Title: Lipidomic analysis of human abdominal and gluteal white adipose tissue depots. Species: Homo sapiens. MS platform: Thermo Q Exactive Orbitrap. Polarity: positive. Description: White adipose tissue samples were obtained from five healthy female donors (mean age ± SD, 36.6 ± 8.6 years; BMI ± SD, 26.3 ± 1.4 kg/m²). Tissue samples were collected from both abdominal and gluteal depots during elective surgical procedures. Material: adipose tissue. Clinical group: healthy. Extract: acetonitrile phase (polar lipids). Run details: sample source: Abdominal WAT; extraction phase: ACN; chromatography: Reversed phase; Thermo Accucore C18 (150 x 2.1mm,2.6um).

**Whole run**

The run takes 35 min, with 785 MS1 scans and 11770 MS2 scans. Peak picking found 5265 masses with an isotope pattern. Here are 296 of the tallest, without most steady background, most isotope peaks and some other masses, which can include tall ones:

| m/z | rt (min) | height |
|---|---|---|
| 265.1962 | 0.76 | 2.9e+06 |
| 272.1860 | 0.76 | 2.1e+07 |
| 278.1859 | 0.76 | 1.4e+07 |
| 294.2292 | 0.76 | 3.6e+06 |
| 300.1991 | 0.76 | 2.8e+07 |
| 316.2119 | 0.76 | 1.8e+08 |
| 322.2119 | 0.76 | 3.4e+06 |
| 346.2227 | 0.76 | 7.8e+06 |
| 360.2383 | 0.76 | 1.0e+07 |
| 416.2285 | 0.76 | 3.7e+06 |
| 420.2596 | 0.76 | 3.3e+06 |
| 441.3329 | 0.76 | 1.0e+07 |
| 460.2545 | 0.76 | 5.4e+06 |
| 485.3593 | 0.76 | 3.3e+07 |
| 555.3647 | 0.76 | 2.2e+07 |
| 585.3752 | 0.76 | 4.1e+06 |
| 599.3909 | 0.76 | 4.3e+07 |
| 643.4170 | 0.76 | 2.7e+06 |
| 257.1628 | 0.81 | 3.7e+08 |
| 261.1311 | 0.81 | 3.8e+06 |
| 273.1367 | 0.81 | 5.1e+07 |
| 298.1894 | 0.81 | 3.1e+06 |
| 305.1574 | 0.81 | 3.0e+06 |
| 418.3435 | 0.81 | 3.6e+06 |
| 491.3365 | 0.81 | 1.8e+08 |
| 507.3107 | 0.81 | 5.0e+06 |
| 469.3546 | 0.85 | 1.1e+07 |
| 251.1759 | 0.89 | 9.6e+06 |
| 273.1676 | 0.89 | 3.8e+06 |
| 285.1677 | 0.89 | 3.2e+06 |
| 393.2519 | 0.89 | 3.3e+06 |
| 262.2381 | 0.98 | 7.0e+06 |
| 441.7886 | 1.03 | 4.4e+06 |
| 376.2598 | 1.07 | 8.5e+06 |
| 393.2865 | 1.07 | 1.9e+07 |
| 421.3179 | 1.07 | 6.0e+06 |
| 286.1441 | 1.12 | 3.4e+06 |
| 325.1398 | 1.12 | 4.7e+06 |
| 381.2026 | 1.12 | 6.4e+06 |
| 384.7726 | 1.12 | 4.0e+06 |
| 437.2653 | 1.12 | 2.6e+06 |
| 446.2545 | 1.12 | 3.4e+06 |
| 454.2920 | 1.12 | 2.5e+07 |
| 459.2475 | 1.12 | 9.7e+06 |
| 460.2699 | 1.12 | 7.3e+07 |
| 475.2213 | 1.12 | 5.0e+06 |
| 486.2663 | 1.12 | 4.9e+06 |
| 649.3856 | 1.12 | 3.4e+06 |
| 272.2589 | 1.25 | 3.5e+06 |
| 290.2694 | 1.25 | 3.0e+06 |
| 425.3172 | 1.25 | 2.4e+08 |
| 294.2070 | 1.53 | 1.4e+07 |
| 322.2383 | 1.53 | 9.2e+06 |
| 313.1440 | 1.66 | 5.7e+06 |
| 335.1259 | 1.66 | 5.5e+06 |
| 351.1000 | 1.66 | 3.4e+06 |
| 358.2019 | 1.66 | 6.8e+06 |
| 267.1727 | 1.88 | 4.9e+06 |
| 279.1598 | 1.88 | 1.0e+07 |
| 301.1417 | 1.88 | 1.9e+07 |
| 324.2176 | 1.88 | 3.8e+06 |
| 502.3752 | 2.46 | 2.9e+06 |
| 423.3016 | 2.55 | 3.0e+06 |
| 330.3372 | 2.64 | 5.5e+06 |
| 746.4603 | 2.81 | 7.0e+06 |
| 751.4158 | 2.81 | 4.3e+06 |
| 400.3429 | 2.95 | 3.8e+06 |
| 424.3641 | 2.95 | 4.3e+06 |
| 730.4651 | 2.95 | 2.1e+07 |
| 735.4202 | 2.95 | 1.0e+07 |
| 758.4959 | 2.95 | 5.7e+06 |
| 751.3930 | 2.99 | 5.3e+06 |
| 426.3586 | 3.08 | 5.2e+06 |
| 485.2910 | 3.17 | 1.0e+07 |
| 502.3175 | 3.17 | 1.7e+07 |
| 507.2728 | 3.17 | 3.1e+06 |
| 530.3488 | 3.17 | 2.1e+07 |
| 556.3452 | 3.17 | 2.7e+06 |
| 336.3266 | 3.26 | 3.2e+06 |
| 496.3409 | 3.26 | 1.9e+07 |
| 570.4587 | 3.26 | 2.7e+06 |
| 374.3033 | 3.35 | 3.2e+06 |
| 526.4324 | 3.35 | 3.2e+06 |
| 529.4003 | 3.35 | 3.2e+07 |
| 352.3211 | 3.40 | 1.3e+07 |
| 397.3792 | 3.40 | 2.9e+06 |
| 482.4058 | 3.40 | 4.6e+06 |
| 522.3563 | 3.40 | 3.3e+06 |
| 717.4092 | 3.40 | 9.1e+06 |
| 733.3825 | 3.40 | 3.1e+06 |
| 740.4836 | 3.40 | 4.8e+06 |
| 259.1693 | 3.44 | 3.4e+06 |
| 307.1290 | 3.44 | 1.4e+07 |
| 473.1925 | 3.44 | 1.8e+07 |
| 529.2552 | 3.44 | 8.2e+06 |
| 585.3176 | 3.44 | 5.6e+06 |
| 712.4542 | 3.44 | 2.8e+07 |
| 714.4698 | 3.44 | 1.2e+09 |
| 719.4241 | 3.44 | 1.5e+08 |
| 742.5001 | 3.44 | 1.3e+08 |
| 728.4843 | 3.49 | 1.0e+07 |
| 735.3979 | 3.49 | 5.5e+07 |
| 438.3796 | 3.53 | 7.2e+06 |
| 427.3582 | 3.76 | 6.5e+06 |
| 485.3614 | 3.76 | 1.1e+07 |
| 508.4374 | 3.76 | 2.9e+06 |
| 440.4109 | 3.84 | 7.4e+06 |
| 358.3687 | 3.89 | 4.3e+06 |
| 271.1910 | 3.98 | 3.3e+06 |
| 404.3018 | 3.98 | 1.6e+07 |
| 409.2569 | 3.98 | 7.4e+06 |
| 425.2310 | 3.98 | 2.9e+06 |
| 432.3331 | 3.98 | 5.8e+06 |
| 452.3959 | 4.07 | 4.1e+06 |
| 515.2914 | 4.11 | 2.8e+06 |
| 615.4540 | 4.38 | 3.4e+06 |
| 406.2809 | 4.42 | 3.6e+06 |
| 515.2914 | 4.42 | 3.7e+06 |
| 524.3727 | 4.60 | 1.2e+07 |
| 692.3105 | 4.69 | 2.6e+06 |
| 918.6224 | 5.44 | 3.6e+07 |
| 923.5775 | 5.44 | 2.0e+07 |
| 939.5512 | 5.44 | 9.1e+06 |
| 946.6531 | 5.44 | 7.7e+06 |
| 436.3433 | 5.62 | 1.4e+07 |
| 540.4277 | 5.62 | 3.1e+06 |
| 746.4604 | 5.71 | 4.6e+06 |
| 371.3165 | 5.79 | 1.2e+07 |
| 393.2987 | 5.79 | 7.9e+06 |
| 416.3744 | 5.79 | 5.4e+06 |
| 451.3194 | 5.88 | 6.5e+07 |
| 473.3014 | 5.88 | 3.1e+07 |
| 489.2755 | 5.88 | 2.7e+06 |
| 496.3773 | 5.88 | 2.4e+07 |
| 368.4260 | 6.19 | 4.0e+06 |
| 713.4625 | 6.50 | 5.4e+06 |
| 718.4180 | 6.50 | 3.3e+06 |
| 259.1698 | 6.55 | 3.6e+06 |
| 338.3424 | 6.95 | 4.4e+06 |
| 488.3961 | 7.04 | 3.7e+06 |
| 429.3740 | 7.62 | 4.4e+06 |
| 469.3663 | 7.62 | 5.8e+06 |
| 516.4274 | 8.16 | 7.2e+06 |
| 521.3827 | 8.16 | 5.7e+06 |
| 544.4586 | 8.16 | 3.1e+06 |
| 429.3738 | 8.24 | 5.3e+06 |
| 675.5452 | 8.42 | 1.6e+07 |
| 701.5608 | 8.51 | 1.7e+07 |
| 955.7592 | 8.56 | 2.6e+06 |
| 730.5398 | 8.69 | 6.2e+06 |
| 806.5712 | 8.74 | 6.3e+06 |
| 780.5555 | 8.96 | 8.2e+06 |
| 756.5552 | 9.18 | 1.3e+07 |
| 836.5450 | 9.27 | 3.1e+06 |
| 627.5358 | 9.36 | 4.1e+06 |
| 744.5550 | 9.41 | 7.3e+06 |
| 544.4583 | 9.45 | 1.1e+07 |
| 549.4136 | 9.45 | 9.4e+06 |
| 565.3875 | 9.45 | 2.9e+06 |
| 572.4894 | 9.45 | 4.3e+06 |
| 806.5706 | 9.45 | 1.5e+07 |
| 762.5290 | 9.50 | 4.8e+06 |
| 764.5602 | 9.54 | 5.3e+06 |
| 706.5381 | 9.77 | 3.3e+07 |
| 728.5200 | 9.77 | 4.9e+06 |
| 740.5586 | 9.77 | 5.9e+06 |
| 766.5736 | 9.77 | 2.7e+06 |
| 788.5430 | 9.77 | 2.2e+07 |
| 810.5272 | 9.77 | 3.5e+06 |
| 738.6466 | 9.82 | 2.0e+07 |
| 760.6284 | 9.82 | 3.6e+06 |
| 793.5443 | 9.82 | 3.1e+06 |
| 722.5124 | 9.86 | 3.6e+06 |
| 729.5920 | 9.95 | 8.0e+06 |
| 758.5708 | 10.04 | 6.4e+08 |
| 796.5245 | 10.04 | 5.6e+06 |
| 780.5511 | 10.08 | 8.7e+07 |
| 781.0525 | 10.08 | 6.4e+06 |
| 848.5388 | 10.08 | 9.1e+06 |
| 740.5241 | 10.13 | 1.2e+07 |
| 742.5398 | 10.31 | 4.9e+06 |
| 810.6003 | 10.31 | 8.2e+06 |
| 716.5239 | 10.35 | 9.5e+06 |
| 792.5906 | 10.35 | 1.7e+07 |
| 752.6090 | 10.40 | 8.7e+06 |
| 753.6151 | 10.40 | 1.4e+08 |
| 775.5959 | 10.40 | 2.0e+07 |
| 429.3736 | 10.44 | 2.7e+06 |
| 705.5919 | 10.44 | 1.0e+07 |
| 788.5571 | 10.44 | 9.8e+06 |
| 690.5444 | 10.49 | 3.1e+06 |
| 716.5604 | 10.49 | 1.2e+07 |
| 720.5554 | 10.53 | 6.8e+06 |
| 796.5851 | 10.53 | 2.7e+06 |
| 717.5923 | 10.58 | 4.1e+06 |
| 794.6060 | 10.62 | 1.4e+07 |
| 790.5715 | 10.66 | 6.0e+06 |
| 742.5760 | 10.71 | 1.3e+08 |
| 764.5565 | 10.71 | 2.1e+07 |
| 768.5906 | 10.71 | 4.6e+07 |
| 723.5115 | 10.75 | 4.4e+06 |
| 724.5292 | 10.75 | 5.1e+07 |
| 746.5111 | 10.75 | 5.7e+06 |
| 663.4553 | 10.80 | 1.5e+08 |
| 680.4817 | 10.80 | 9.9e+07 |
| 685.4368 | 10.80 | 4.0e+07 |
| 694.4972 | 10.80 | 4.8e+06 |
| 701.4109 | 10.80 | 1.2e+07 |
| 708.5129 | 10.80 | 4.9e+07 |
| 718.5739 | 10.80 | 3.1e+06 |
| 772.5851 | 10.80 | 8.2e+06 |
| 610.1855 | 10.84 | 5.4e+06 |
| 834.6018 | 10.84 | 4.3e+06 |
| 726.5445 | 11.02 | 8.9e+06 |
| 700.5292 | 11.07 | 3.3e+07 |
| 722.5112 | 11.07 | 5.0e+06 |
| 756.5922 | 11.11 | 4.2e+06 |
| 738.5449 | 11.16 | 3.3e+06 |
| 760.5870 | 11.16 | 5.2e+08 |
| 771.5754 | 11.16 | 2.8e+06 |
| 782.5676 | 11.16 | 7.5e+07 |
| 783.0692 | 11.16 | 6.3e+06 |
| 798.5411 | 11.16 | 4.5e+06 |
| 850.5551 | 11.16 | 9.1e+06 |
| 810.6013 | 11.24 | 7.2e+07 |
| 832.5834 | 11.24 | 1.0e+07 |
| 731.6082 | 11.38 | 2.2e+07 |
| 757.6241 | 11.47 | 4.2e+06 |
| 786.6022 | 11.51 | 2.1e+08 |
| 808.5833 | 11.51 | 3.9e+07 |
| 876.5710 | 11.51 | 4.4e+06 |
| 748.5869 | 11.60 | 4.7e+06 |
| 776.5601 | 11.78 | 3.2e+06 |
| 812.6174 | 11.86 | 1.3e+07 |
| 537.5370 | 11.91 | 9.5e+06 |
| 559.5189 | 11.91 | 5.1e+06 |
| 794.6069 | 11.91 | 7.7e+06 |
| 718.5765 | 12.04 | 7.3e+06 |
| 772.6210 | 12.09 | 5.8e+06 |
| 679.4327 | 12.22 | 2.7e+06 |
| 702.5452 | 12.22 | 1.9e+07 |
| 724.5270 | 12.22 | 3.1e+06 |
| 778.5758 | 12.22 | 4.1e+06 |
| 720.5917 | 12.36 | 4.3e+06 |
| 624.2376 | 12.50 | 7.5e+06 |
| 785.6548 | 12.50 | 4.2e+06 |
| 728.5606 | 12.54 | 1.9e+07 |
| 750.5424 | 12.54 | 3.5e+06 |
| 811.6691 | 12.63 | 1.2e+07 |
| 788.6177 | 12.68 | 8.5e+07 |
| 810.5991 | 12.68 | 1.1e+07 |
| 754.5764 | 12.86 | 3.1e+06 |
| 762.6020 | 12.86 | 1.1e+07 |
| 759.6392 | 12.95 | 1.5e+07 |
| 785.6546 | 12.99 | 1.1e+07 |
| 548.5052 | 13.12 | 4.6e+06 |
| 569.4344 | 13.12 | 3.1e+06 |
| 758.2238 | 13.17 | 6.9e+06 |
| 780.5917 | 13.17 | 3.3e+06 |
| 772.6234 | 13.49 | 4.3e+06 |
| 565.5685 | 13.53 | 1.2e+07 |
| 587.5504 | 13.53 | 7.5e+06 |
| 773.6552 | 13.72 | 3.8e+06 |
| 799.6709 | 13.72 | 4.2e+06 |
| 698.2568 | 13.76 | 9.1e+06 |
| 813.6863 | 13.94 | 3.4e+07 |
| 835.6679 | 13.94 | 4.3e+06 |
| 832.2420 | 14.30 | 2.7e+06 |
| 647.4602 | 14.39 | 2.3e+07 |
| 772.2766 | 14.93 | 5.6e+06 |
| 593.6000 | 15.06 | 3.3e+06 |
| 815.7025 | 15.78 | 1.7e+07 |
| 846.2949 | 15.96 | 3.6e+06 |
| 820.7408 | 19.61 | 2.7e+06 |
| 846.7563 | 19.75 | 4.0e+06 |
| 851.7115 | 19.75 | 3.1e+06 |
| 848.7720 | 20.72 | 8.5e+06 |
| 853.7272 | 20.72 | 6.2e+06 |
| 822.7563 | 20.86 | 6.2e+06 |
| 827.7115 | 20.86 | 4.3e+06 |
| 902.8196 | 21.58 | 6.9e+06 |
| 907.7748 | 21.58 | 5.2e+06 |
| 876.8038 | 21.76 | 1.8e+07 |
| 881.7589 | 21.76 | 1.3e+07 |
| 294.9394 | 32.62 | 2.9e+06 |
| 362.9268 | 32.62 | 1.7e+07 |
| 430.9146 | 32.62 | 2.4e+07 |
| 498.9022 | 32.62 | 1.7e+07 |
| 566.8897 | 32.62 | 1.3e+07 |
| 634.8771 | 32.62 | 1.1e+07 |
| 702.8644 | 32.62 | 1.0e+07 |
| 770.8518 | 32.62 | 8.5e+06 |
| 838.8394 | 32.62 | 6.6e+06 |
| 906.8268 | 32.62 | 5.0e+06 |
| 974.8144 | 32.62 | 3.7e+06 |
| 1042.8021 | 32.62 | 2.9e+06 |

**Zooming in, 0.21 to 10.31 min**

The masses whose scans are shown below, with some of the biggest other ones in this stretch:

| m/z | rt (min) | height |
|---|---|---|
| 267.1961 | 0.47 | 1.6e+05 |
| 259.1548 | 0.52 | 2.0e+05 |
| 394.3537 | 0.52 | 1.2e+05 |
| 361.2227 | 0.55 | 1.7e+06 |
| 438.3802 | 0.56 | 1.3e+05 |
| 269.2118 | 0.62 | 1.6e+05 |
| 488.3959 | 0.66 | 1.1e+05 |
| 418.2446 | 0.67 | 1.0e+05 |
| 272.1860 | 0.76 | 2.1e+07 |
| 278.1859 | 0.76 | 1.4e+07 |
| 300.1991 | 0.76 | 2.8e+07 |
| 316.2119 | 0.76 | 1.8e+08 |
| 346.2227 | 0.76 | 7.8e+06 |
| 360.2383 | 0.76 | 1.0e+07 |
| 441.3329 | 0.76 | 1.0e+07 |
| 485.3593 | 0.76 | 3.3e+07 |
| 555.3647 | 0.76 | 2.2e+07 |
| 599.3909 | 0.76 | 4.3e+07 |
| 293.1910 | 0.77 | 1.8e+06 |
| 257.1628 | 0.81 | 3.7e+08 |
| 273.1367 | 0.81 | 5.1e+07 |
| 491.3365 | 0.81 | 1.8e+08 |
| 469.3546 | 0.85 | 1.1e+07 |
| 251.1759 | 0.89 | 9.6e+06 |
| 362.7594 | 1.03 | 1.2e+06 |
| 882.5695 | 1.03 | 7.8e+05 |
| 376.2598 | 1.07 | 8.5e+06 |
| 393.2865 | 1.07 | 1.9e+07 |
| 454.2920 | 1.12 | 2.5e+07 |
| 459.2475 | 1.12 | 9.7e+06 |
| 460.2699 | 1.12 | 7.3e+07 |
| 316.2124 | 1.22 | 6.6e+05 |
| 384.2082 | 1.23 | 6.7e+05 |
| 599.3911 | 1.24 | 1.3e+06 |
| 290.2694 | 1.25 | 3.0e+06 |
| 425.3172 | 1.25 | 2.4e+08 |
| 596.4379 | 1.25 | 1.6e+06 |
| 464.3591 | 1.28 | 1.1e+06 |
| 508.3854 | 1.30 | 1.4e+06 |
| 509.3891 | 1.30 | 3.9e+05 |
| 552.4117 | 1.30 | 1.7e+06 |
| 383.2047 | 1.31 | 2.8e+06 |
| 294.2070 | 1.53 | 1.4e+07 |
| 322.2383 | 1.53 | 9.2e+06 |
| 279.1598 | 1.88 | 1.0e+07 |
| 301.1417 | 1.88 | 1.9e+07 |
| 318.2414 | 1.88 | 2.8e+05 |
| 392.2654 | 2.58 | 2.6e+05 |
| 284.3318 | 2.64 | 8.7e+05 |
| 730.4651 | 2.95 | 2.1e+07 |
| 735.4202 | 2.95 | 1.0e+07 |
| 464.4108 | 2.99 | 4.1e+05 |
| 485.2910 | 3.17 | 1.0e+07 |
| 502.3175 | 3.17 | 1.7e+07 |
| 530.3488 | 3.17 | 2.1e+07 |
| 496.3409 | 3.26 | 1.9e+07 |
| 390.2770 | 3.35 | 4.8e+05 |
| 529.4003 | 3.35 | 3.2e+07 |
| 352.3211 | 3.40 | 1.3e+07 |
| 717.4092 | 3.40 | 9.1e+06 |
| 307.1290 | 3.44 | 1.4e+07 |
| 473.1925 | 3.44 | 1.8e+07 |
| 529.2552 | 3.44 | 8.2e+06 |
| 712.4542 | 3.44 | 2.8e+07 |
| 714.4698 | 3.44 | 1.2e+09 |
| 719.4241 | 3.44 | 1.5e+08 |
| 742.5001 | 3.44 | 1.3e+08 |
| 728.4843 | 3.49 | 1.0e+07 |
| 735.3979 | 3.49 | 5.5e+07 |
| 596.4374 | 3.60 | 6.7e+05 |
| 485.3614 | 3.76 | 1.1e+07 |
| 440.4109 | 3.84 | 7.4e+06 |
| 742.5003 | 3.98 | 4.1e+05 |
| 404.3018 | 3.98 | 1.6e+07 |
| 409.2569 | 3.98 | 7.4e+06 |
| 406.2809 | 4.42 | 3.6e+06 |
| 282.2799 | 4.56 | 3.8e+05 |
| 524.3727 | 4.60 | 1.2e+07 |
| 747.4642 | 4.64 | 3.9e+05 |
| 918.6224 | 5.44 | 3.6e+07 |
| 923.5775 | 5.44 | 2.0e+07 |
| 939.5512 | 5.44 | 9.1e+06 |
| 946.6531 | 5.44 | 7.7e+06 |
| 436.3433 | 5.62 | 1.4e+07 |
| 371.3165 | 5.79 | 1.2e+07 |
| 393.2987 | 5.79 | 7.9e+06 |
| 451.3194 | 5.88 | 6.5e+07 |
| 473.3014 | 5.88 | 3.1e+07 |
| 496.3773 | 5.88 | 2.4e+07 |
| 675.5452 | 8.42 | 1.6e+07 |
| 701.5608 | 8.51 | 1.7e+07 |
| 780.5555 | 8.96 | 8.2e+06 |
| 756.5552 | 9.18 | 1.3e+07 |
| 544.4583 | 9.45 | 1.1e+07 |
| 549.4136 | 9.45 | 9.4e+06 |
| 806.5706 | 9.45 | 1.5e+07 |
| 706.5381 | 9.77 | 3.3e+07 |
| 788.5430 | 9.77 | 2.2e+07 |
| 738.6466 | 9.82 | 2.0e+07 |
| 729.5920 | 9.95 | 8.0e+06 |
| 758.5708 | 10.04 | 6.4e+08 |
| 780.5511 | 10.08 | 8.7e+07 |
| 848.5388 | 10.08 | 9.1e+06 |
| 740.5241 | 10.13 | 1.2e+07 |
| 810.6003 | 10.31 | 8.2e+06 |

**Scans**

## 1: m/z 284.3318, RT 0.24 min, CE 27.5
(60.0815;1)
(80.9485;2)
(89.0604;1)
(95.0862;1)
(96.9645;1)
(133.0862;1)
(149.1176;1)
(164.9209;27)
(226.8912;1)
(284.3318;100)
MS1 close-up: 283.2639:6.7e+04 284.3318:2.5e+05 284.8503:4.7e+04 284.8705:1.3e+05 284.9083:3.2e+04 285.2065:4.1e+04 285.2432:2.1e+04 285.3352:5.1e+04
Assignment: Best ion formula, uncertain: C19H42N+. The call may need more than this one scan.

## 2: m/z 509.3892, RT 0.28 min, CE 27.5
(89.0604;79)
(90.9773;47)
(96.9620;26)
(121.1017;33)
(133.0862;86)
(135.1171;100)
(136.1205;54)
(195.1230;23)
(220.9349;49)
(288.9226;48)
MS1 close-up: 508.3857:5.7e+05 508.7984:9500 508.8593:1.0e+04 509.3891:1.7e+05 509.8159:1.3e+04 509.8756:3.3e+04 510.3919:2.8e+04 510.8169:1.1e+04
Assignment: Best ion formula, uncertain: C26H54NO8+. What was isolated is the M+1 isotope of that ion.

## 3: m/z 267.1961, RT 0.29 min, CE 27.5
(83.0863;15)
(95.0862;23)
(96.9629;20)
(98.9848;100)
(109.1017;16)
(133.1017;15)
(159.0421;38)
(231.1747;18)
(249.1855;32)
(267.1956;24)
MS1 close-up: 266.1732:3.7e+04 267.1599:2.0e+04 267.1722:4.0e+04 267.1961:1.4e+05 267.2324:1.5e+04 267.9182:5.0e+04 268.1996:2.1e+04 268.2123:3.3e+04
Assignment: Composition C16H27O3+; not identified further.
Peak formulas, by exact mass:
- 83.0863: C6H11+
- 95.0862: C7H11+
- 109.1017: C8H13+
- 133.1017: C10H13+
- 231.1747: C16H23O+
- 249.1855: C16H25O2+
- 267.1956: C16H27O3+ precursor

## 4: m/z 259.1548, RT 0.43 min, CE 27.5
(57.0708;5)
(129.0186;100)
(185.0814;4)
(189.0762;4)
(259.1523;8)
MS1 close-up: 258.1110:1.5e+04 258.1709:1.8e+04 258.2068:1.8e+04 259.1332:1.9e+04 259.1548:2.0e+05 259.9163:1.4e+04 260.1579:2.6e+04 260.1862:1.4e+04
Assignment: C13H23O5+; most likely C13H22O5 as [M+H]+. No structure assigned.
Possible structures for C13H22O5 [M+H]+ (probability):
- bis(2-methylpropyl) 3-oxopentanedioate, CC(C)COC(=O)CC(=O)CC(=O)OCC(C)C, p=0.07
- dibutyl 3-oxopentanedioate, CCCCOC(=O)CC(=O)CC(=O)OCCCC, p=0.07
- dibutyl 2-acetylpropanedioate, CCCCOC(=O)C(C(C)=O)C(=O)OCCCC, p=0.06
- bis(2-methylpropyl) 2-acetylpropanedioate, CC(=O)C(C(=O)OCC(C)C)C(=O)OCC(C)C, p=0.05
- something else, p=0.75
Peak formulas, by exact mass:
- 57.0708: C4H9+
- 129.0186: C5H5O4+
- 185.0814: C9H13O4+
- 259.1523: C13H23O5+ precursor

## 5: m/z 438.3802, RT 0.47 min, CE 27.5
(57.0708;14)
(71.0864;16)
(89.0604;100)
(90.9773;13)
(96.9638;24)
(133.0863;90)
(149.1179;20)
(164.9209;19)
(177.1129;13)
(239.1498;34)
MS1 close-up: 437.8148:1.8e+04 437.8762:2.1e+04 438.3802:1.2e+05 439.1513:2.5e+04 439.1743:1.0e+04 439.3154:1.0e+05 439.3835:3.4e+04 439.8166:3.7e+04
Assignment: C23H52NO6+; most likely C23H48O6 as [M+NH4]+. No structure assigned.
Peak formulas, by exact mass:
- 57.0708: C4H9+
- 71.0864: C5H11+
- 149.1179: C7H17O3+
- 239.1498: C10H23O6+

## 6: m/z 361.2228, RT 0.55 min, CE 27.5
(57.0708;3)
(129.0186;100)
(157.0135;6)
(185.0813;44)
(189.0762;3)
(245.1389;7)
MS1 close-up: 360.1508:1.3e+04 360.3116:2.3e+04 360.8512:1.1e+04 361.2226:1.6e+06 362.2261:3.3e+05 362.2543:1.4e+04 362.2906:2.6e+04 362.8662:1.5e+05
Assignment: C18H32O7, seen as [M+H]+. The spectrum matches Tributyl citrate, CCCCOC(=O)C(O)(CC(=O)OCCCC)CC(=O)OCCCC (MSI level 2).
Peak formulas, by exact mass:
- 57.0708: C4H9+ from *CCCC
- 129.0186: C5H5O4+
- 157.0135: C6H5O5+
- 185.0813: C9H13O4+

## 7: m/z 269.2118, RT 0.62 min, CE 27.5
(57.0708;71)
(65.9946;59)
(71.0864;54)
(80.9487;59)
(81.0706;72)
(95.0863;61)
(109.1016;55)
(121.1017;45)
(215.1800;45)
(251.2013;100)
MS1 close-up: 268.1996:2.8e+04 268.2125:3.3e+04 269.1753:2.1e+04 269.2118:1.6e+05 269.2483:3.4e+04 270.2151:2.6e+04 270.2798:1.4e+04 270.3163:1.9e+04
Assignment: Composition C16H29O3+; not identified further.
Peak formulas, by exact mass:
- 57.0708: C4H9+
- 71.0864: C5H11+
- 81.0706: C6H9+
- 95.0863: C7H11+
- 109.1016: C8H13+
- 121.1017: C9H13+
- 215.1800: C16H23+
- 251.2013: C16H27O2+

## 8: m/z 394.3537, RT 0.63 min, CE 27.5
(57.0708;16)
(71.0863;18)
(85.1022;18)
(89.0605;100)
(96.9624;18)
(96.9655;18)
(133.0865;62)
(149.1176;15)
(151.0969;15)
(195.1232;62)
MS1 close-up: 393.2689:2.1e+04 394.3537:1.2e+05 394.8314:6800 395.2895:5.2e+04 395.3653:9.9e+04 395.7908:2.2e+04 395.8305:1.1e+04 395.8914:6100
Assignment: C21H48NO5+; most likely C21H44O5 as [M+NH4]+. No structure assigned. Likely class: Organooxygen compounds.
Possible structures for C21H44O5 [M+NH4]+ (probability):
- 2-[2-[2-(2-tridecoxyethoxy)ethoxy]ethoxy]ethanol, CCCCCCCCCCCCCOCCOCCOCCOCCO, p=0.08
- 2-[2-[2-(2-tridecan-7-yloxyethoxy)ethoxy]ethoxy]ethanol, CCCCCCC(CCCCCC)OCCOCCOCCOCCO, p=0.06
- CCCCCCCCCCCC(C)OCCOCCOCCOCCO (in silico), p=0.04
- something else, p=0.82
Peak formulas, by exact mass:
- 57.0708: C4H9+
- 71.0863: C5H11+
- 85.1022: C6H13+
- 149.1176: C7H17O3+
- 151.0969: C6H15O4+
- 195.1232: C8H19O5+

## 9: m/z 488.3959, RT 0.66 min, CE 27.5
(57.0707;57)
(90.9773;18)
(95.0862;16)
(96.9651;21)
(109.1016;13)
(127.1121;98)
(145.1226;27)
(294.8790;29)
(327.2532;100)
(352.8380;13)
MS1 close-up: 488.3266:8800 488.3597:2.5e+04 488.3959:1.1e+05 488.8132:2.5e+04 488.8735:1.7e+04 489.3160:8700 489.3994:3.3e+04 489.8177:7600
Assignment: Best ion formula, uncertain: C27H54NO6+.
Peak formulas, by exact mass:
- 57.0707: C4H9+
- 95.0862: C7H11+
- 109.1016: C8H13+
- 127.1121: C8H15O+
- 145.1226: C8H17O2+
- 327.2532: C19H35O4+

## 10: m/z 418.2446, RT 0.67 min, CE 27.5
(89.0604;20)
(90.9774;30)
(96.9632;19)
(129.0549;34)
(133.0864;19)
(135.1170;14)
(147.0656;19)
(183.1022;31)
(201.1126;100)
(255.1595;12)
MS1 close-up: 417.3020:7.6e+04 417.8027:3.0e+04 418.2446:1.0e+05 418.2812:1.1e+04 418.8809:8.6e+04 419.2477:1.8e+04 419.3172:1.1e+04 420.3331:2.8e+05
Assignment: Composition C20H36NO8+; not identified further.
Peak formulas, by exact mass:
- 89.0604: C4H9O2+
- 129.0549: C6H9O3+
- 133.0864: C6H13O3+
- 135.1170: C10H15+
- 147.0656: C6H11O4+
- 183.1022: C10H15O3+
- 201.1126: C10H17O4+
- 255.1595: C14H23O4+

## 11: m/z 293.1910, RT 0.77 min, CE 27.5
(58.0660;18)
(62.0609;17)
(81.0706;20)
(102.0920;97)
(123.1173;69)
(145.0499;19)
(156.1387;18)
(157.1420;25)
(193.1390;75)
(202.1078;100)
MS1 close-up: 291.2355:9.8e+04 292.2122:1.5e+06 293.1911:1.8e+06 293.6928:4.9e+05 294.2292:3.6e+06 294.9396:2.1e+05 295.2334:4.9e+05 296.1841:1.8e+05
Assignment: Low-mass fragments fit 156.1387 C9H18NO+, 123.1173 C9H15+, 102.0920 C5H12NO+, 81.0706 C6H9+.

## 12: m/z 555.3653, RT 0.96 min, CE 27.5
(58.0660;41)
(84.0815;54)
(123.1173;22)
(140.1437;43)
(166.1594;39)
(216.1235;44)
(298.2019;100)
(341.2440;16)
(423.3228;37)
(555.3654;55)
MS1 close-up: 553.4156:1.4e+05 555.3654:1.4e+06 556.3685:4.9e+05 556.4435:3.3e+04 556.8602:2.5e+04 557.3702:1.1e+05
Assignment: C29H51N2O8+; most likely C29H50N2O8 as [M+H]+. No structure assigned.
Peak formulas, by exact mass:
- 58.0660: C3H8N+
- 84.0815: C5H10N+
- 123.1173: C9H15+
- 140.1437: C9H18N+
- 166.1594: C11H20N+
- 216.1235: C10H18NO4+
- 298.2019: C16H28NO4+
- 341.2440: C18H33N2O4+
- 423.3228: C24H43N2O4+
- 555.3654: C29H51N2O8+ precursor

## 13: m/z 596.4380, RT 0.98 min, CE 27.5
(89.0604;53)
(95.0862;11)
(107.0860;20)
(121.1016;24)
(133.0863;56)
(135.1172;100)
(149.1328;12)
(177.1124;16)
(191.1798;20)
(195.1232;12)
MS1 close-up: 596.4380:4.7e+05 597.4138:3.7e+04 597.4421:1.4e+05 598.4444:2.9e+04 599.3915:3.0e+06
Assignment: Best ion formula, uncertain: C30H62NO10+.
Peak formulas, by exact mass:
- 89.0604: C4H9O2+
- 95.0862: C7H11+
- 107.0860: C8H11+
- 121.1016: C9H13+
- 133.0863: C6H13O3+
- 135.1172: C10H15+
- 149.1328: C11H17+
- 177.1124: C8H17O4+
- 191.1798: C14H23+
- 195.1232: C8H19O5+

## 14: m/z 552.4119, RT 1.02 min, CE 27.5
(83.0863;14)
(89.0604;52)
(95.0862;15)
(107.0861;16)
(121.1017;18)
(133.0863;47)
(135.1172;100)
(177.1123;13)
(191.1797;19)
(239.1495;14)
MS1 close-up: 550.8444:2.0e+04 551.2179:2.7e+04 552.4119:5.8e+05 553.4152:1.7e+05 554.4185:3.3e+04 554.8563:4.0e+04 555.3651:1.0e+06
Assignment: Best ion formula, uncertain: C28H58NO9+.
Peak formulas, by exact mass:
- 83.0863: C6H11+
- 89.0604: C4H9O2+
- 95.0862: C7H11+
- 107.0861: C8H11+
- 121.1017: C9H13+
- 133.0863: C6H13O3+
- 135.1172: C10H15+
- 177.1123: C8H17O4+
- 191.1797: C14H23+
- 239.1495: C10H23O6+

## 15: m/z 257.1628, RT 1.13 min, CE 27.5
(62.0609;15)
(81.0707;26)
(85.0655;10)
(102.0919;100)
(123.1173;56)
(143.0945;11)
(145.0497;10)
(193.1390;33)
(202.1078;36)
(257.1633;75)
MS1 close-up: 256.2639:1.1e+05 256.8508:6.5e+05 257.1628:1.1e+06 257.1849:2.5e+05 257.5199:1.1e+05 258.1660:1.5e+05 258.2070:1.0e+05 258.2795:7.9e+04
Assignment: Low-mass fragments fit 123.1173 C9H15+, 102.0919 C5H12NO+, 85.0655 C5H9O+, 81.0707 C6H9+. The spectrum may be mixed.

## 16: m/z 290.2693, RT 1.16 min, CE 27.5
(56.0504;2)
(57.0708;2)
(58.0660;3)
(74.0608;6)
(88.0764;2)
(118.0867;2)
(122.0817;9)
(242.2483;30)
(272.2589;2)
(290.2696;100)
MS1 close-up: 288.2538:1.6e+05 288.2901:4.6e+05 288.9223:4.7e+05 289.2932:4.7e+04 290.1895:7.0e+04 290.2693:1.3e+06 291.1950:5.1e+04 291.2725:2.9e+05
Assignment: C16H36NO3+; most likely C16H35NO3 as [M+H]+. No structure assigned. Likely class: Organonitrogen compounds.
Possible structures for C16H35NO3 [M+H]+ (probability):
- N,N-bis(2-hydroxyethyl)dodecan-1-amine oxide, CCCCCCCCCCCC[N+]([O-])(CCO)CCO, p=0.49
- something else, p=0.51
Peak formulas, by exact mass:
- 56.0504: C3H6N+
- 57.0708: C4H9+
- 58.0660: C3H8N+
- 74.0608: C3H8NO+
- 88.0764: C4H10NO+
- 118.0867: C5H12NO2+
- 122.0817: C4H12NO3+
- 242.2483: C15H32NO+
- 272.2589: C16H34NO2+
- 290.2696: C16H36NO3+ precursor

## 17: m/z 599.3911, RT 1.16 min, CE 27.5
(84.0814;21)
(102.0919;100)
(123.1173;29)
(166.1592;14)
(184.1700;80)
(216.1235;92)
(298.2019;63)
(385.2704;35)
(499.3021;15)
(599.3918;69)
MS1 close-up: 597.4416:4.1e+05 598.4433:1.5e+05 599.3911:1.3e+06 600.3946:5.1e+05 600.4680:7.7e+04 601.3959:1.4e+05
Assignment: Candidate ion formulas, none certain: C31H55N2O9+, score 0.64. Assuming C31H55N2O9+: fragment formulas: 499.3021 C25H43N2O8+, 385.2704 C20H37N2O5+, 298.2019 C16H28NO4+, 216.1235 C10H18NO4+, 184.1700 C11H22NO+, 166.1592 C11H20N+, 123.1173 C9H15+, 102.0919 C5H12NO+, 84.0814 C5H10N+.

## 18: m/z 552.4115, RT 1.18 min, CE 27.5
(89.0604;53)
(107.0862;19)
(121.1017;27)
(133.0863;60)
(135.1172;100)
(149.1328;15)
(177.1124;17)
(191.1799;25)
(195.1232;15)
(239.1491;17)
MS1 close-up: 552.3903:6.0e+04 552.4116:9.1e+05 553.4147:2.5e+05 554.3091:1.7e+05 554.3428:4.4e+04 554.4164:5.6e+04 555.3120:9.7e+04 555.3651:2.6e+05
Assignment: Best ion formula, uncertain: C28H58NO9+.
Peak formulas, by exact mass:
- 89.0604: C4H9O2+
- 107.0862: C8H11+
- 121.1017: C9H13+
- 133.0863: C6H13O3+
- 135.1172: C10H15+
- 149.1328: C11H17+
- 177.1124: C8H17O4+
- 191.1799: C14H23+
- 195.1232: C8H19O5+
- 239.1491: C10H23O6+

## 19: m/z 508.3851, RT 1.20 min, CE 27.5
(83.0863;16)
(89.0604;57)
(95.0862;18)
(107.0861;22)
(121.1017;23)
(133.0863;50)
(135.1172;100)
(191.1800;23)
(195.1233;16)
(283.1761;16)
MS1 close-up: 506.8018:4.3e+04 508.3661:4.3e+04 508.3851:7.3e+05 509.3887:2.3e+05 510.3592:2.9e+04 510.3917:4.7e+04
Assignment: C26H54NO8+; most likely C26H50O8 as [M+NH4]+. No structure assigned.
Peak formulas, by exact mass:
- 83.0863: C6H11+
- 89.0604: C4H9O2+
- 95.0862: C7H11+
- 107.0861: C8H11+
- 121.1017: C9H13+
- 133.0863: C6H13O3+
- 135.1172: C10H15+
- 191.1800: C14H23+
- 195.1233: C8H19O5+
- 283.1761: C12H27O7+

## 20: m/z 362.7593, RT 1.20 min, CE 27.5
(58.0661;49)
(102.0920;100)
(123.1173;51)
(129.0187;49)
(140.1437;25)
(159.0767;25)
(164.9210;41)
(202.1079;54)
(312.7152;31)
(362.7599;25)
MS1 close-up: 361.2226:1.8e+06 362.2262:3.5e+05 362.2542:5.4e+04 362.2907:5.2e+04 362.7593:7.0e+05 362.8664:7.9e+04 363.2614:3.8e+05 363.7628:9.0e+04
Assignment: Likely multiply charged ion. This ion alone may not settle the call.

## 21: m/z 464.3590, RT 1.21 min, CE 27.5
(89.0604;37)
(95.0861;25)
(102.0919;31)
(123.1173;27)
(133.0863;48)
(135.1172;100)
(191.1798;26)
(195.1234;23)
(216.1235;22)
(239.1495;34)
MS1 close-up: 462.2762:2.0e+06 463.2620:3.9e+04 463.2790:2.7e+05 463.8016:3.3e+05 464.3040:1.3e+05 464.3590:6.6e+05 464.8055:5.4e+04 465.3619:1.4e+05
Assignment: Best ion formula, uncertain: C24H50NO7+. The call may need more than this one scan.
Peak formulas, by exact mass:
- 95.0861: C7H11+
- 123.1173: C9H15+
- 135.1172: C10H15+
- 191.1798: C14H23+
- 195.1234: C8H19O5+
- 216.1235: C10H18NO4+
- 239.1495: C10H23O6+

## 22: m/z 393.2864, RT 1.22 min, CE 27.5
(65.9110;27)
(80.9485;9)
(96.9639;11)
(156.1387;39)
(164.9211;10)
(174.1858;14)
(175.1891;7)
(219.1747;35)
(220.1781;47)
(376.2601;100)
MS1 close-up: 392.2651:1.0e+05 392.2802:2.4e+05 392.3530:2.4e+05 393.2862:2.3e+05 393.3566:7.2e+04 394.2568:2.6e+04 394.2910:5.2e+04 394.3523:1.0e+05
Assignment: C21H37N4O3+; most likely C21H33N3O3 as [M+NH4]+. No structure assigned.
Peak formulas, by exact mass:
- 156.1387: C9H18NO+
- 174.1858: C10H24NO+
- 219.1747: C15H23O+
- 376.2601: C21H34N3O3+

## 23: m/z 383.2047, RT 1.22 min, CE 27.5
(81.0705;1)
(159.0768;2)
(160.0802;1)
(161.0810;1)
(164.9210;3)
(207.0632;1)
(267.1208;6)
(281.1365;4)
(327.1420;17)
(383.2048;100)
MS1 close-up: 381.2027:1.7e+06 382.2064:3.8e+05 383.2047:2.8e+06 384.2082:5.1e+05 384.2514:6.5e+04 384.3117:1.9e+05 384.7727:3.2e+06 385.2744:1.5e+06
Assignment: [M+Na]+ of C18H32O7, probably Tributyl citrate, CCCCOC(=O)CC(O)(CC(=O)OCCCC)C(=O)OCCCC.
Possible structures for C18H32O7 [M+Na]+ (probability):
- Tributyl citrate, CCCCOC(=O)CC(O)(CC(=O)OCCCC)C(=O)OCCCC, p=0.86
- tris(2-methylpropyl) 2-hydroxypropane-1,2,3-tricarboxylate, CC(C)COC(=O)CC(O)(CC(=O)OCC(C)C)C(=O)OCC(C)C, p=0.06
- something else, p=0.08
Peak formulas, by exact mass:
- 161.0810: C7H13O4+
- 207.0632: C9H12NaO4+
- 267.1208: C12H20NaO5+
- 281.1365: C13H22NaO5+
- 327.1420: C14H24NaO7+
- 383.2048: C18H32NaO7+ precursor

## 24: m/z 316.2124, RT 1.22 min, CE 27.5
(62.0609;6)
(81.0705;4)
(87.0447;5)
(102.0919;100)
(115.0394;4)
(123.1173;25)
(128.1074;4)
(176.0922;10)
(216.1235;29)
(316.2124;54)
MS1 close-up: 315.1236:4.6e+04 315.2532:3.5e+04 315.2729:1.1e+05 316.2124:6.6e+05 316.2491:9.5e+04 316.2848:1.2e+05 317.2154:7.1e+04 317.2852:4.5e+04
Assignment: Tentatively COC(=O)CCC(=O)OCCN1C(C)(C)CC(O)CC1(C)C (C16H29NO5, [M+H]+).
Possible structures for C16H29NO5 [M+H]+ (probability):
- COC(=O)CCC(=O)OCCN1C(C)(C)CC(O)CC1(C)C, p=0.60
- C=C(CC(=O)OC)OOCCN1C(C)(C)CC(O)CC1(C)C, p=0.07
- COC(=O)CCC(=O)OCCN1C(C)(C)CCC(O)C1(C)C, p=0.05
- something else, p=0.28
Peak formulas, by exact mass:
- 62.0609: C2H8NO+
- 81.0705: C6H9+
- 87.0447: C4H7O2+
- 102.0919: C5H12NO+
- 115.0394: C5H7O3+
- 123.1173: C9H15+
- 128.1074: C7H14NO+
- 176.0922: C7H14NO4+
- 216.1235: C10H18NO4+
- 316.2124: C16H30NO5+ precursor

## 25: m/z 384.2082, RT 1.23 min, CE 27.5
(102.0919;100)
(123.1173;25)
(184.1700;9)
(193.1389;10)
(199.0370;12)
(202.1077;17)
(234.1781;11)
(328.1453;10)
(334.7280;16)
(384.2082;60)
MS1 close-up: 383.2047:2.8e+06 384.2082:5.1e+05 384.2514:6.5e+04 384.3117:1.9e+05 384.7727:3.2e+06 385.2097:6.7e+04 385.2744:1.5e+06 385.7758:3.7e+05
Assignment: Composition C18H32NaO7+; not identified further. What was isolated is the M+1 isotope of that ion.

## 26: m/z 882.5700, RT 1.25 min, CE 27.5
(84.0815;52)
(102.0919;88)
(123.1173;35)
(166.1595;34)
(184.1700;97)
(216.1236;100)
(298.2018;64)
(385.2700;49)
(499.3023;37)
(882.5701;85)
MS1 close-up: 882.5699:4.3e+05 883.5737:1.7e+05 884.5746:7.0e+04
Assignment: Low-mass fragments fit 166.1595 C11H20N+, 123.1173 C9H15+, 102.0919 C5H12NO+, 84.0815 C5H10N+. Commonly read as 84.0815 (lysine or pipecolate immonium), though other structures fit.

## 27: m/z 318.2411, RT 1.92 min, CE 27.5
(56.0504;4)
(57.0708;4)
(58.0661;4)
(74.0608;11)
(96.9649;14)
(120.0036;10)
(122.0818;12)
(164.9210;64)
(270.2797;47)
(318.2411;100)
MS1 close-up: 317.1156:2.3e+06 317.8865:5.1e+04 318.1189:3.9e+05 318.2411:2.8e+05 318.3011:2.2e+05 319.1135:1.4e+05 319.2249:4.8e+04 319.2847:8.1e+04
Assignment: Composition C18H33NNaO2+; not identified further. This ion alone may not settle the call. The spectrum may be mixed.

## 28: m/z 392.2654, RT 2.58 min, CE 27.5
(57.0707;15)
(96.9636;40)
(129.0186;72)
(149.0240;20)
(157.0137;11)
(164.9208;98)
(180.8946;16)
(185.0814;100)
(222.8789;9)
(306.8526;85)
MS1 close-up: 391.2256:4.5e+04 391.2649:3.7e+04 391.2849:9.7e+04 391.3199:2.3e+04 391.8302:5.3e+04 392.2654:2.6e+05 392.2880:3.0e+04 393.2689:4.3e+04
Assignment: C19H38NO7+; most likely C19H34O7 as [M+NH4]+. No structure assigned. Some main peaks are unassigned, so the spectrum may be mixed.

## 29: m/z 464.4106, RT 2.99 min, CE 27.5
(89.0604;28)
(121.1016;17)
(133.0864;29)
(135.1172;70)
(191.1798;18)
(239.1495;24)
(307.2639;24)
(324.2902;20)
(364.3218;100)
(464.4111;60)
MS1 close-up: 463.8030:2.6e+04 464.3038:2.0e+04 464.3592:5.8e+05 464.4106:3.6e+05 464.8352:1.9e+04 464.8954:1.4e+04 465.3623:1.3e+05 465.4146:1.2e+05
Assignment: Low-mass fragments fit 135.1172 C10H15+, 133.0864 C6H13O3+, 121.1016 C9H13+, 89.0604 C4H9O2+. Commonly read as 133.0864 (polyethylene glycol unit), 89.0604 (polyethylene glycol unit), though other structures fit. The spectrum may be mixed.

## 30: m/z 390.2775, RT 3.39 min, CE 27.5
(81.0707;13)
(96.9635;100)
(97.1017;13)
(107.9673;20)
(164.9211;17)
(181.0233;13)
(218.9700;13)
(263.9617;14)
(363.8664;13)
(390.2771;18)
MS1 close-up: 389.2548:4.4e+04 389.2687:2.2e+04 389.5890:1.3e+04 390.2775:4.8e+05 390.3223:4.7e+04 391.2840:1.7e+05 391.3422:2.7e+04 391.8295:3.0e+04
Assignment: Composition C22H41KNO2+; not identified further. This ion alone may not settle the call. Some main peaks are unassigned, so the spectrum may be mixed.

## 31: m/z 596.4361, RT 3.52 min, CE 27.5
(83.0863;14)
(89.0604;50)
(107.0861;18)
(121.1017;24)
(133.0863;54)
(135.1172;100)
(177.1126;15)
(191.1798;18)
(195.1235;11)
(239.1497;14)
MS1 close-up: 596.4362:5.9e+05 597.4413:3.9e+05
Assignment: Best ion formula, uncertain: C30H62NO10+.
Peak formulas, by exact mass:
- 83.0863: C6H11+
- 89.0604: C4H9O2+
- 107.0861: C8H11+
- 121.1017: C9H13+
- 133.0863: C6H13O3+
- 135.1172: C10H15+
- 177.1126: C8H17O4+
- 191.1798: C14H23+
- 195.1235: C8H19O5+
- 239.1497: C10H23O6+

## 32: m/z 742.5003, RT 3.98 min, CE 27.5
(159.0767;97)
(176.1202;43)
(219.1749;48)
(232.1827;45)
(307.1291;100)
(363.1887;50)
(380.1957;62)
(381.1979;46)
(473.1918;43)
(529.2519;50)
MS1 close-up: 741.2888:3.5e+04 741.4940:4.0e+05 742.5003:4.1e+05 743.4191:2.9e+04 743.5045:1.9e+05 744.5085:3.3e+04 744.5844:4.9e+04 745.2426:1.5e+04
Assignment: Low-mass fragments fit 159.0767 C6H11N2O3+.

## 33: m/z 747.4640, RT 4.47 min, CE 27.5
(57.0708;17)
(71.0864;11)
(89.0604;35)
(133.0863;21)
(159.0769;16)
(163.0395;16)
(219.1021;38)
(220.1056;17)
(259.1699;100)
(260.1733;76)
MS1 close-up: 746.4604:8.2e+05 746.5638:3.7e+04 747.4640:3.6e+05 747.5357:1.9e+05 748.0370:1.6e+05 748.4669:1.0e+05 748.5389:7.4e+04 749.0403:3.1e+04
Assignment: Low-mass fragments fit 159.0769 C6H11N2O3+, 133.0863 C6H13O3+, 89.0604 C4H9O2+. Commonly read as 133.0863 (polyethylene glycol unit), 89.0604 (polyethylene glycol unit), though other structures fit.

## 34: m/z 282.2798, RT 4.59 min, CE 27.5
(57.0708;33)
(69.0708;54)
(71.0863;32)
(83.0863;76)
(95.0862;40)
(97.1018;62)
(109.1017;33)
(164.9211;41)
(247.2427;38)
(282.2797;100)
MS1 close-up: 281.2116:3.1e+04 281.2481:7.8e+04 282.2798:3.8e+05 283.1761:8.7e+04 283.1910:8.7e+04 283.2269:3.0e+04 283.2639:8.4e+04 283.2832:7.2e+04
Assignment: C18H36NO+; most likely C18H35NO as [M+H]+. No structure assigned.
Peak formulas, by exact mass:
- 57.0708: C4H9+
- 69.0708: C5H9+
- 71.0863: C5H11+
- 83.0863: C6H11+
- 95.0862: C7H11+
- 97.1018: C7H13+
- 109.1017: C8H13+
- 247.2427: C18H31+
- 282.2797: C18H36NO+ precursor

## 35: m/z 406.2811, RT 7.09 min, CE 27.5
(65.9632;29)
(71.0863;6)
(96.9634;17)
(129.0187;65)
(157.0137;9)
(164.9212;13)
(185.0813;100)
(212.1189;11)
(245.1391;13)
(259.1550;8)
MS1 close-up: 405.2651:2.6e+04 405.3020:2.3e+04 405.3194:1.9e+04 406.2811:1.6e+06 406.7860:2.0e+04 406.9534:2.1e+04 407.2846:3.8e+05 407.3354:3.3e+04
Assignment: [M+NH4]+ of C20H36O7; a weak lead is CCCCCCOC(=O)C(O)(CC(=O)OCCCC)CC(=O)OCCCC or something close to it.
Possible structures for C20H36O7 [M+NH4]+ (probability):
- CCCCCCOC(=O)C(O)(CC(=O)OCCCC)CC(=O)OCCCC, p=0.41
- CCCCCCOC(=O)CC(O)(CC(=O)OCCCC)C(=O)OCCCC (in silico), p=0.07
- something else, p=0.52
Peak formulas, by exact mass:
- 71.0863: C5H11+
- 129.0187: C5H5O4+
- 157.0137: C6H5O5+
- 185.0813: C9H13O4+
- 245.1391: C12H21O5+
- 259.1550: C13H23O5+

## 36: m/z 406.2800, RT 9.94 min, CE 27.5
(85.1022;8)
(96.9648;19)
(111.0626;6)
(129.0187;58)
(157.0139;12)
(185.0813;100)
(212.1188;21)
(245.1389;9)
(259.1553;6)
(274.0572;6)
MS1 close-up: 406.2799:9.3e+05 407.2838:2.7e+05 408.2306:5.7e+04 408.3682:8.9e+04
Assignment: [M+NH4]+ of C20H36O7; a weak lead is CCCCCCOC(=O)C(O)(CC(=O)OCCCC)CC(=O)OCCCC or something close to it. Likely class: Carboxylic acids and derivatives.
Possible structures for C20H36O7 [M+NH4]+ (probability):
- CCCCCCOC(=O)C(O)(CC(=O)OCCCC)CC(=O)OCCCC, p=0.41
- CCCCCCOC(=O)CC(O)(CC(=O)OCCCC)C(=O)OCCCC (in silico), p=0.07
- something else, p=0.52
Peak formulas, by exact mass:
- 85.1022: C6H13+
- 129.0187: C5H5O4+
- 157.0139: C6H5O5+
- 185.0813: C9H13O4+
- 245.1389: C12H21O5+
- 259.1553: C13H23O5+

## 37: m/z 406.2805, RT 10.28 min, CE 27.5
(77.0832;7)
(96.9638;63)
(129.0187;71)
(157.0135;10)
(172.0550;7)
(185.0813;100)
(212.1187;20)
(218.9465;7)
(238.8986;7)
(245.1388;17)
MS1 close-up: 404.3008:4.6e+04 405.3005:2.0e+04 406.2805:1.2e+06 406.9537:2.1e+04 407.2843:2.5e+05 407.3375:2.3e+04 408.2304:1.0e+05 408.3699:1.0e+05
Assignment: [M+NH4]+ of C20H36O7; a weak lead is CCCCCCOC(=O)C(O)(CC(=O)OCCCC)CC(=O)OCCCC or something close to it.
Possible structures for C20H36O7 [M+NH4]+ (probability):
- CCCCCCOC(=O)C(O)(CC(=O)OCCCC)CC(=O)OCCCC, p=0.41
- CCCCCCOC(=O)CC(O)(CC(=O)OCCCC)C(=O)OCCCC (in silico), p=0.07
- something else, p=0.52
Peak formulas, by exact mass:
- 129.0187: C5H5O4+
- 157.0135: C6H5O5+
- 185.0813: C9H13O4+
- 245.1388: C12H21O5+

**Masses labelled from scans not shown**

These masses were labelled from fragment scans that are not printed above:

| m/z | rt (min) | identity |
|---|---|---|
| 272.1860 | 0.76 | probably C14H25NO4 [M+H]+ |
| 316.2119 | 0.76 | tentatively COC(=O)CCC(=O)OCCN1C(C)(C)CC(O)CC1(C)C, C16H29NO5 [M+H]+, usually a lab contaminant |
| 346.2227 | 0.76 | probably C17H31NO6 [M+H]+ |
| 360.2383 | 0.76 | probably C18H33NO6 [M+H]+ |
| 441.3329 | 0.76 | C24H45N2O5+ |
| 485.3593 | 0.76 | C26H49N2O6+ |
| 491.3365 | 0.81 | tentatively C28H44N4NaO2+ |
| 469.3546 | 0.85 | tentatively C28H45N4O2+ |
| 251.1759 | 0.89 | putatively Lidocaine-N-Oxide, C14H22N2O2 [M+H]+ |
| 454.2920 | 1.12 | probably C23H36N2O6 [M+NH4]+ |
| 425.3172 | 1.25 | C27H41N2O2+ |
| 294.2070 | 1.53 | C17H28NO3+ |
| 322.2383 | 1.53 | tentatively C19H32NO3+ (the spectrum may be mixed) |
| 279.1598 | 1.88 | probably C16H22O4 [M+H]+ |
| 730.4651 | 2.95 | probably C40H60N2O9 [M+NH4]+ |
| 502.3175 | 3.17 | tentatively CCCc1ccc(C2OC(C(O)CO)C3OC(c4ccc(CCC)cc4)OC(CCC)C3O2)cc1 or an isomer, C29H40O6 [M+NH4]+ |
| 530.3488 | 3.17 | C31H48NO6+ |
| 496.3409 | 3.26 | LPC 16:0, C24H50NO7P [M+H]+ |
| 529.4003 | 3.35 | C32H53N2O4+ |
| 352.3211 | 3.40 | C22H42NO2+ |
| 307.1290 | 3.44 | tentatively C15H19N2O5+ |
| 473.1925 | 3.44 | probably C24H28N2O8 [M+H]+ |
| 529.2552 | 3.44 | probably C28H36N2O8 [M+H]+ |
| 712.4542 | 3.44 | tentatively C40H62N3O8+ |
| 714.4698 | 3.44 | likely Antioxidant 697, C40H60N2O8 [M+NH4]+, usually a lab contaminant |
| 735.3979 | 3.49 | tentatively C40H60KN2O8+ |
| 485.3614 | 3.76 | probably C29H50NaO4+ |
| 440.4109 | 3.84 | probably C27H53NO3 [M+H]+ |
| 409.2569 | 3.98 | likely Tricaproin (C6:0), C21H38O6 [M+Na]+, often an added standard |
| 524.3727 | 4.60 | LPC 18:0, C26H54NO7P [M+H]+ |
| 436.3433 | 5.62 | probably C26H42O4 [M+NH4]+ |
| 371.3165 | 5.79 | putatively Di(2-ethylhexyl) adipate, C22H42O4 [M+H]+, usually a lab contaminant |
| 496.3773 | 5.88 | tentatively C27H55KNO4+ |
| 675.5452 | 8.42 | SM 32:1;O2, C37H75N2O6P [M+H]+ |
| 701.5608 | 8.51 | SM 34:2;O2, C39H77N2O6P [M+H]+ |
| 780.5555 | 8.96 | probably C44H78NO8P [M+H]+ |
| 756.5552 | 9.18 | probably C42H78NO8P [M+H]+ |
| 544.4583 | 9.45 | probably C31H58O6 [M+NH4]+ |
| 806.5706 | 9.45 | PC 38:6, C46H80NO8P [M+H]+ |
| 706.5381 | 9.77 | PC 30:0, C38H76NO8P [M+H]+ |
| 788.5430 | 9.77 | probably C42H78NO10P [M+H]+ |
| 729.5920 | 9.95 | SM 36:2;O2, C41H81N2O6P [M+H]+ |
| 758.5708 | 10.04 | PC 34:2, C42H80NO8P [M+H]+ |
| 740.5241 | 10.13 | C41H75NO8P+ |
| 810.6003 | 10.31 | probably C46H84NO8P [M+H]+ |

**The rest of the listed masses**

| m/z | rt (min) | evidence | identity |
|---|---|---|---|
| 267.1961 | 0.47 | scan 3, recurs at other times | C16H27O3+ (perhaps background, or a peak's tail) |
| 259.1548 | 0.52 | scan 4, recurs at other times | probably C13H22O5 [M+H]+ (perhaps background, or a peak's tail) |
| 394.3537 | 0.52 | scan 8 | probably C21H44O5 [M+NH4]+ |
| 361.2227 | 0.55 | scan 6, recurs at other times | putatively Tributyl citrate, C18H32O7 [M+H]+, usually a lab contaminant (perhaps background, or a peak's tail) |
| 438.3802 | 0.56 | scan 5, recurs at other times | probably C23H48O6 [M+NH4]+ (perhaps background, or a peak's tail) |
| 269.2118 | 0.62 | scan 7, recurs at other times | C16H29O3+ (perhaps background, or a peak's tail) |
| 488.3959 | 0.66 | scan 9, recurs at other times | tentatively C27H54NO6+ (perhaps background, or a peak's tail) |
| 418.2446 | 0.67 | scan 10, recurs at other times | C20H36NO8+ (perhaps background, or a peak's tail) |
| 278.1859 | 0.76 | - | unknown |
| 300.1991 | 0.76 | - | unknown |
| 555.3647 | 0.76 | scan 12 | probably C29H50N2O8 [M+H]+ |
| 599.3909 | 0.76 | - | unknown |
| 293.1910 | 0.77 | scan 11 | unknown |
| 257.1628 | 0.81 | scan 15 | unknown |
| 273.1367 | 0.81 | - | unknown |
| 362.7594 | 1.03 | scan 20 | probably a multiply charged ion |
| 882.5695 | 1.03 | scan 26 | unknown |
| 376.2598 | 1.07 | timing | probably [M+H]+ of the molecule that gives 393.2865 (C21H33N3O3) |
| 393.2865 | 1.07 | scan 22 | probably C21H33N3O3 [M+NH4]+ |
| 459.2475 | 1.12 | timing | probably [M+Na]+ of the molecule that gives 454.2920 (C23H36N2O6) |
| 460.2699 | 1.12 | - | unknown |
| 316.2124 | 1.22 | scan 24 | tentatively COC(=O)CCC(=O)OCCN1C(C)(C)CC(O)CC1(C)C, C16H29NO5 [M+H]+, usually a lab contaminant |
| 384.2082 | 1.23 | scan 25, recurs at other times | perhaps an isotope peak of C18H32NaO7+ (perhaps background, or a peak's tail) |
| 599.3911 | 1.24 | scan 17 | unknown |
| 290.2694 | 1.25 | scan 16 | probably C16H35NO3 [M+H]+ |
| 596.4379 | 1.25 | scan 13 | tentatively C30H62NO10+, in a PEG-type series, so probably a contaminant |
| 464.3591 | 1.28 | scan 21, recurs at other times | tentatively C24H50NO7+ (perhaps background, or a peak's tail) |
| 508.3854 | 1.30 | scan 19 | probably C26H50O8 [M+NH4]+, in a PEG-type series, so probably a contaminant |
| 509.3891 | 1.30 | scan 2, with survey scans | probably an isotope peak of 508.3854 |
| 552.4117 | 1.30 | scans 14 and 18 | tentatively C28H58NO9+, in a PEG-type series, so probably a contaminant |
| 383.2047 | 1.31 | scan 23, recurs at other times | likely Tributyl citrate, C18H32O7 [M+Na]+, usually a lab contaminant (perhaps background, or a peak's tail) |
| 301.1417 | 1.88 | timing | probably [M+Na]+ of the molecule that gives 279.1598 (C16H22O4) |
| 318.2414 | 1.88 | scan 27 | probably C18H33NNaO2+ (the spectrum may be mixed) |
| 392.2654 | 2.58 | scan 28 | probably C19H34O7 [M+NH4]+ (the spectrum may be mixed) |
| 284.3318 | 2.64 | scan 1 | tentatively C19H42N+ |
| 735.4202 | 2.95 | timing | probably [M+Na]+ of the molecule that gives 730.4651 (C40H60N2O9) |
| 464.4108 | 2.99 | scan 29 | unknown |
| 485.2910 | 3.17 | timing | probably [M+H]+ of the molecule that gives 502.3175 (C29H40O6) |
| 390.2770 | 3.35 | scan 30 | probably C22H41KNO2+ (the spectrum may be mixed) |
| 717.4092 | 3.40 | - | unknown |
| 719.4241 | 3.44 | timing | probably [M+Na]+ of the molecule that gives 714.4698 (likely Antioxidant 697), usually a lab contaminant |
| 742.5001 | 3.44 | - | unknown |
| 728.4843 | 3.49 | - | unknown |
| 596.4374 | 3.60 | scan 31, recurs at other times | tentatively C30H62NO10+ (perhaps background, or a peak's tail) |
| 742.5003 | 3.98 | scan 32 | unknown |
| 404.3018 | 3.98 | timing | probably [M+NH4]+ of the molecule that gives 409.2569 (likely Tricaproin (C6:0)), often an added standard |
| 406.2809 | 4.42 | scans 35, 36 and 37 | tentatively CCCCCCOC(=O)C(O)(CC(=O)OCCCC)CC(=O)OCCCC or an isomer, C20H36O7 [M+NH4]+, usually a lab contaminant |
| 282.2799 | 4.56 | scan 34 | probably C18H35NO [M+H]+ |
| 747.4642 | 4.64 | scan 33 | unknown |
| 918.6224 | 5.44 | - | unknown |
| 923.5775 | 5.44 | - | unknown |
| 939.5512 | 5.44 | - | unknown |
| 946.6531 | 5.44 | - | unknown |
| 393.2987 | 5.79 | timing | probably [M+Na]+ of the molecule that gives 371.3165 (putatively Di(2-ethylhexyl) adipate), usually a lab contaminant |
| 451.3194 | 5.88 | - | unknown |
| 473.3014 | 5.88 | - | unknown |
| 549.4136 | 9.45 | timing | probably [M+Na]+ of the molecule that gives 544.4583 (C31H58O6) |
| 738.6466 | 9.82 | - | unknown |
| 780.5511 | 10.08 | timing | probably [M+Na]+ of the molecule that gives 758.5708 (PC 34:2) |
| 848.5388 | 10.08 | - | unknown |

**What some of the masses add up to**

- At 1.07 min, 2 masses probably come from one molecule, C21H33N3O3: 393.2865 [M+NH4]+ and 376.2598 [M+H]+.
- At 1.12 min, 2 masses probably come from one molecule, C23H36N2O6: 454.2920 [M+NH4]+ and 459.2475 [M+Na]+.
- At 1.88 min, 2 masses probably come from one molecule, C16H22O4: 279.1598 [M+H]+ and 301.1417 [M+Na]+.
- At 2.95 min, 2 masses probably come from one molecule, C40H60N2O9: 730.4651 [M+NH4]+ and 735.4202 [M+Na]+.
- At 3.17 min, 2 masses probably come from one molecule, tentatively CCCc1ccc(C2OC(C(O)CO)C3OC(c4ccc(CCC)cc4)OC(CCC)C3O2)cc1 or an isomer (C29H40O6): 502.3175 [M+NH4]+ and 485.2910 [M+H]+.
- At 3.44 min, 2 masses probably come from one molecule, likely Antioxidant 697 (C40H60N2O8), usually a lab contaminant: 714.4698 [M+NH4]+ and 719.4241 [M+Na]+.
- At 3.98 min, 2 masses probably come from one molecule, likely Tricaproin (C6:0) (C21H38O6), often an added standard: 409.2569 [M+Na]+ and 404.3018 [M+NH4]+.
- At 5.79 min, 2 masses probably come from one molecule, putatively Di(2-ethylhexyl) adipate (C22H42O4), usually a lab contaminant: 371.3165 [M+H]+ and 393.2987 [M+Na]+.
- At 9.45 min, 2 masses probably come from one molecule, C31H58O6: 544.4583 [M+NH4]+ and 549.4136 [M+Na]+.
- At 10.04 min, 2 masses probably come from one molecule, PC 34:2 (C42H80NO8P): 758.5708 [M+H]+ and 780.5511 [M+Na]+.